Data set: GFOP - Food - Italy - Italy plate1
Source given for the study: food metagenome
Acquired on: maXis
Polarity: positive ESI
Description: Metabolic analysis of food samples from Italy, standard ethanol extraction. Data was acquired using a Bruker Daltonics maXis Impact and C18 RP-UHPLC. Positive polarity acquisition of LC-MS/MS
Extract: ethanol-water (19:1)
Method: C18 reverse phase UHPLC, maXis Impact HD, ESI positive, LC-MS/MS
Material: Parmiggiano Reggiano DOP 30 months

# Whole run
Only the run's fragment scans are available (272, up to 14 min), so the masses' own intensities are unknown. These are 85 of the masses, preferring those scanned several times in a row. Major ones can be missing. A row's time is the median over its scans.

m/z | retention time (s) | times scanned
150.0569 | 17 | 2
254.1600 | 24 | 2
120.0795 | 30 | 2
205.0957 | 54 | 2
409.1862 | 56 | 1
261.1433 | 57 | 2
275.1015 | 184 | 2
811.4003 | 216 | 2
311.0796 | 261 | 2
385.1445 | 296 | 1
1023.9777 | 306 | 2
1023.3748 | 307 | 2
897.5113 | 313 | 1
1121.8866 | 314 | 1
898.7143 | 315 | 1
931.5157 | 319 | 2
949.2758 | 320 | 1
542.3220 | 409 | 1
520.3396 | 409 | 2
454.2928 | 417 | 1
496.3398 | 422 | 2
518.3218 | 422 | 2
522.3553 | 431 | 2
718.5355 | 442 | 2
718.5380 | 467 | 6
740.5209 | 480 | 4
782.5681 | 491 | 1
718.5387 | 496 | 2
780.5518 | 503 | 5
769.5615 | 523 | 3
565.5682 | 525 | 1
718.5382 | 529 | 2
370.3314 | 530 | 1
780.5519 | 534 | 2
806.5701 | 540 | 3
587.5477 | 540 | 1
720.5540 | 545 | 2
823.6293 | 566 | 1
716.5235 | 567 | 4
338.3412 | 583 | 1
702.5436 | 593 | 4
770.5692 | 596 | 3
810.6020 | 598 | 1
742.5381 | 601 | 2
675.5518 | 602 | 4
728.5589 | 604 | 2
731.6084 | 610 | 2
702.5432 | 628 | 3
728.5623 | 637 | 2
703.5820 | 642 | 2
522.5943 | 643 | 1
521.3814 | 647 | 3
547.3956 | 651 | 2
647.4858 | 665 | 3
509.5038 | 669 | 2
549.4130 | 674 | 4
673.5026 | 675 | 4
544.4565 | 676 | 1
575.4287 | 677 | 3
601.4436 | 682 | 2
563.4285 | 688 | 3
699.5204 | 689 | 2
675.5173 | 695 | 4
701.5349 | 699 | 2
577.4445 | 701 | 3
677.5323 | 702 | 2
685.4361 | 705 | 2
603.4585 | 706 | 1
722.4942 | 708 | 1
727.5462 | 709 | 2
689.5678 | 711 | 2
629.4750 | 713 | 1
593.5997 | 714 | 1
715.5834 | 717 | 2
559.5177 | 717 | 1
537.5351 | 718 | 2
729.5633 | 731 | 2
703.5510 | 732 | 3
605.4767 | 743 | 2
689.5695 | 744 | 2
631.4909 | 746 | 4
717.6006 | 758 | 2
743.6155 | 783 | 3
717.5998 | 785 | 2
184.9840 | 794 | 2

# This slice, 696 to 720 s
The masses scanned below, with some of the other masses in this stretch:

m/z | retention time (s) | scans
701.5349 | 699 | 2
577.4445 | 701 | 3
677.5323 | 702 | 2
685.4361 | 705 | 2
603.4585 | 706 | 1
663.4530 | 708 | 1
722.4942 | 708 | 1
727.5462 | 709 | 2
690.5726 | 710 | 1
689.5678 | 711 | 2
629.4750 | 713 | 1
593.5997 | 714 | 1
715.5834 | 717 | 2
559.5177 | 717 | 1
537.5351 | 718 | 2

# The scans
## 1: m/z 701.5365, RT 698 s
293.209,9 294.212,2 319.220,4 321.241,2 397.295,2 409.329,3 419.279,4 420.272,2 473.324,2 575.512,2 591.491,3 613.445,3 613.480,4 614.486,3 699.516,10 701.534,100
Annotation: Best ion formula, uncertain: C41H74NaO7+. Likely class: Glycerolipids.
Fragment ions:
  701.534 precursor
  613.445 C36H62NaO6+ loss of C5H12O
  575.512 C39H68NaO+ loss of C2H6O6
  473.324 C27H46NaO5+
  419.279 C25H39O5+
  397.295 C23H41O5+
  319.220 C18H32NaO3+

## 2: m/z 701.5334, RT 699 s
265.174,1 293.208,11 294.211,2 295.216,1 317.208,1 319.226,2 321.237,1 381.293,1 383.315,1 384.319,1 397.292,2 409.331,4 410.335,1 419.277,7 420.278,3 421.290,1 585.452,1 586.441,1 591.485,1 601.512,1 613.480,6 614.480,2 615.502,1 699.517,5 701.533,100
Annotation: Best ion formula, uncertain: C41H74NaO7+.
Fragment ions:
  701.533 precursor
  591.485 C35H68NaO5+ loss of C6H6O2
  409.331 C25H45O4+
  383.315 C23H43O4+
  319.226 C20H31O3+
  265.174 C14H26NaO3+

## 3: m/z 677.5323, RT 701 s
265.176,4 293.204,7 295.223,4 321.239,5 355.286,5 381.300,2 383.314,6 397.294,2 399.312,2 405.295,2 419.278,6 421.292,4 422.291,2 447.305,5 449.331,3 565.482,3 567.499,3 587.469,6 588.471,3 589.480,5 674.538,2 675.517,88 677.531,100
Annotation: Best ion formula, uncertain: C39H74NaO7+.

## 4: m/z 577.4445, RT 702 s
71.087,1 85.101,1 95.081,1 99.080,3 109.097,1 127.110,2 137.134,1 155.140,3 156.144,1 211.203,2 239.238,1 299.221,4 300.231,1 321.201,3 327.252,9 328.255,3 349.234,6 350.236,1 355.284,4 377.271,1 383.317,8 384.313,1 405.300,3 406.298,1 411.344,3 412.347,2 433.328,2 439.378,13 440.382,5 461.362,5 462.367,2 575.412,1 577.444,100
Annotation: Best ion formula, uncertain: C33H62NaO6+.
Fragment ions:
  577.444 precursor
  439.378 C27H51O4+ loss of C6H11NaO2
  433.328 C25H46NaO4+ loss of C8H16O2
  383.317 C23H43O4+ loss of C10H19NaO2
  355.284 C21H39O4+
  349.234 C19H34NaO4+
  327.252 C19H35O4+
  321.201 C17H30NaO4+
  299.221 C17H31O4+
  211.203 C14H27O+
  155.140 C10H19O+
  127.110 C8H15O+
  99.080 C6H11O+
  85.101 C6H13+

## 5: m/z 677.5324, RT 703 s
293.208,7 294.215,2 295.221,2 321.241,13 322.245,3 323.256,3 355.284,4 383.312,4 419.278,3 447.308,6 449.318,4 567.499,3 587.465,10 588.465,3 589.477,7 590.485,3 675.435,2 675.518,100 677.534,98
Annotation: Best ion formula, uncertain: C39H74NaO7+.

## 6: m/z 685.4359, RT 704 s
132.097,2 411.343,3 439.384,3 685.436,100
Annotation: Best ion formula, uncertain: C42H63NaO4P+. This ion alone may not settle the call.

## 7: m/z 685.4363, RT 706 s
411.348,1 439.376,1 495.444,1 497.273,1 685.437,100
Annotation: Best ion formula, uncertain: C42H63NaO4P+. This ion alone may not settle the call.

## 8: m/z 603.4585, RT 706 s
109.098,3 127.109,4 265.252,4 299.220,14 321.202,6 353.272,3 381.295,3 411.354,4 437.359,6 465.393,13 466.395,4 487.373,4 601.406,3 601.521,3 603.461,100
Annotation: Best ion formula, uncertain: C35H64NaO6+.
Fragment ions:
  603.461 precursor
  487.373 C29H52NaO4+ loss of C6H12O2
  465.393 C29H53O4+ loss of C6H11NaO2
  411.354 C27H48NaO+ loss of C8H16O5
  299.220 C17H31O4+
  265.252 C18H33O+
  127.109 C8H15O+

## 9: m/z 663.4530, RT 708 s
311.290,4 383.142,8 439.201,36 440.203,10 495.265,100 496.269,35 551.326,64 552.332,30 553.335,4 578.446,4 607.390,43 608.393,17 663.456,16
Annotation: Neutral formula C42H63O4P ([M+H]+); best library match Tris(2,4-di-tert-butylphenyl)phosphate, SMILES CC(C)(C)c1ccc(OP(=O)(Oc2ccc(C(C)(C)C)cc2C(C)(C)C)Oc2ccc(C(C)(C)C)cc2C(C)(C)C)c(C(C)(C)C)c1.
Fragment ions:
  663.456 precursor
  607.390 C38H56O4P+ loss of C4H8
  551.326 C34H48O4P+ loss of C8H16
  495.265 C30H40O4P+ loss of C12H24
  439.201 C26H32O4P+
  383.142 C22H24O4P+

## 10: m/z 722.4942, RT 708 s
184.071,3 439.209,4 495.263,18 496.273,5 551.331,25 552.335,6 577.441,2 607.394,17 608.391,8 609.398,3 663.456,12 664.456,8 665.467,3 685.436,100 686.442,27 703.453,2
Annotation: Candidate ion formulas, none certain: C37H73NO10P+, score 0.16. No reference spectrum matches.

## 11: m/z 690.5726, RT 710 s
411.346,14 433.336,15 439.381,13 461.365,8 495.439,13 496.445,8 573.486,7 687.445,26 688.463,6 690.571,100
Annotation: Best ion formula, uncertain: C41H78NaO6+. The selected precursor is its M+1 isotope peak.

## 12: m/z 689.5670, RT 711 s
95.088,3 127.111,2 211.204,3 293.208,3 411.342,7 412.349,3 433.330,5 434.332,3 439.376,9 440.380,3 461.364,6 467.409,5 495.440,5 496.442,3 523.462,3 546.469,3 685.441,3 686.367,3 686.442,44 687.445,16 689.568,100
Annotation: Composition C41H78NaO6+; not identified further.

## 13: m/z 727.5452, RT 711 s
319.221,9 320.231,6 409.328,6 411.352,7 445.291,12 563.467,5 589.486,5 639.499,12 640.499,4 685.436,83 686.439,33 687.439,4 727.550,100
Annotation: Best ion formula, uncertain: C43H76NaO7+.

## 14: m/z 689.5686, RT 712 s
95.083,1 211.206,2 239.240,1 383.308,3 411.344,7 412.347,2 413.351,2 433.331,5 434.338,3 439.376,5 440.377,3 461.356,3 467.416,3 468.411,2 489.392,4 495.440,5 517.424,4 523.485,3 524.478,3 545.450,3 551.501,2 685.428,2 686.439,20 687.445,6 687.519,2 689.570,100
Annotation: Composition C41H78NaO6+; not identified further.
Fragment ions:
  689.570 precursor
  545.450 C33H62NaO4+ loss of C8H16O2
  523.485 C35H64NaO+ loss of C6H14O5
  517.424 C31H58NaO4+ loss of C10H20O2
  489.392 C29H54NaO4+
  467.416 C31H56NaO+
  461.356 C27H50NaO4+
  211.206 C14H27O+

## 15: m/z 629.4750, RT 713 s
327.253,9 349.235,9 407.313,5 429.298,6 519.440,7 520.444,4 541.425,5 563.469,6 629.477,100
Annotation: Best ion formula, uncertain: C37H66NaO6+.
Fragment ions:
  629.477 precursor
  563.469 C35H63O5+ loss of C2H3NaO
  429.298 C25H42NaO4+
  327.253 C19H35O4+

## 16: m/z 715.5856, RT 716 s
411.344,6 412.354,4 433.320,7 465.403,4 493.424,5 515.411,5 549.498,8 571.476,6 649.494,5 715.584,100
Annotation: Best ion formula, uncertain: C45H79O6+.
Fragment ions:
  715.584 precursor
  549.498 C39H65O+ loss of C6H14O5
  515.411 C33H55O4+
  493.424 C31H57O4+
  465.403 C33H53O+
  411.344 C25H47O4+

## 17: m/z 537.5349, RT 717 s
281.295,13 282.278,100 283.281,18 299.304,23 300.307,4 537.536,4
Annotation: [M+H]+ of C34H68N2O2; a weak lead is N-[2-(hexadecanoylamino)ethyl]hexadecanamide, CCCCCCCCCCCCCCCC(=O)NCCNC(=O)CCCCCCCCCCCCCCC or something close to it. Likely class: Fatty Acyls.
Fragment ions:
  537.536 precursor
  299.304 C18H39N2O+
  282.278 C18H36NO+
  281.295 C18H37N2+

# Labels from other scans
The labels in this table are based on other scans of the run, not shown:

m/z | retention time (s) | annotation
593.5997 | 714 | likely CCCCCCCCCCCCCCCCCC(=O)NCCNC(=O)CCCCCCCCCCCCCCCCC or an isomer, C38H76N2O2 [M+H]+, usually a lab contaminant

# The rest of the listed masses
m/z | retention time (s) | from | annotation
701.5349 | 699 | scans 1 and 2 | tentatively C41H74NaO7+
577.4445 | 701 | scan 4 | tentatively C33H62NaO6+
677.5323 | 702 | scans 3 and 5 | tentatively C39H74NaO7+
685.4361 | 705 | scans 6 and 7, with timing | probably [M+Na]+ of the molecule that gives 663.4530 (putatively Tris(2,4-di-tert-butylphenyl)phosphate), usually a lab contaminant
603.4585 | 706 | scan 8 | tentatively C35H64NaO6+
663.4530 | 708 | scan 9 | putatively Tris(2,4-di-tert-butylphenyl)phosphate, C42H63O4P [M+H]+, usually a lab contaminant
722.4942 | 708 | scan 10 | unknown
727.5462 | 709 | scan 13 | tentatively C43H76NaO7+
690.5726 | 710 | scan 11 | perhaps an isotope peak of C41H78NaO6+
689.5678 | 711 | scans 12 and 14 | probably C41H78NaO6+
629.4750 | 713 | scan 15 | tentatively C37H66NaO6+
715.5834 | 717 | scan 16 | tentatively C45H79O6+
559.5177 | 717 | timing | probably [M+Na]+ of the molecule that gives 537.5351 (tentatively N-[2-(hexadecanoylamino)ethyl]hexadecanamide or an isomer), usually a lab contaminant
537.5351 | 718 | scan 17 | tentatively N-[2-(hexadecanoylamino)ethyl]hexadecanamide or an isomer, C34H68N2O2 [M+H]+, usually a lab contaminant

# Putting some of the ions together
- At 708 s, 2 masses probably come from one molecule, putatively Tris(2,4-di-tert-butylphenyl)phosphate (C42H63O4P), usually a lab contaminant: 663.4530 [M+H]+ and 685.4361 [M+Na]+.
- At 718 s, 2 masses probably come from one molecule, tentatively N-[2-(hexadecanoylamino)ethyl]hexadecanamide or an isomer (C34H68N2O2), usually a lab contaminant: 537.5351 [M+H]+ and 559.5177 [M+Na]+.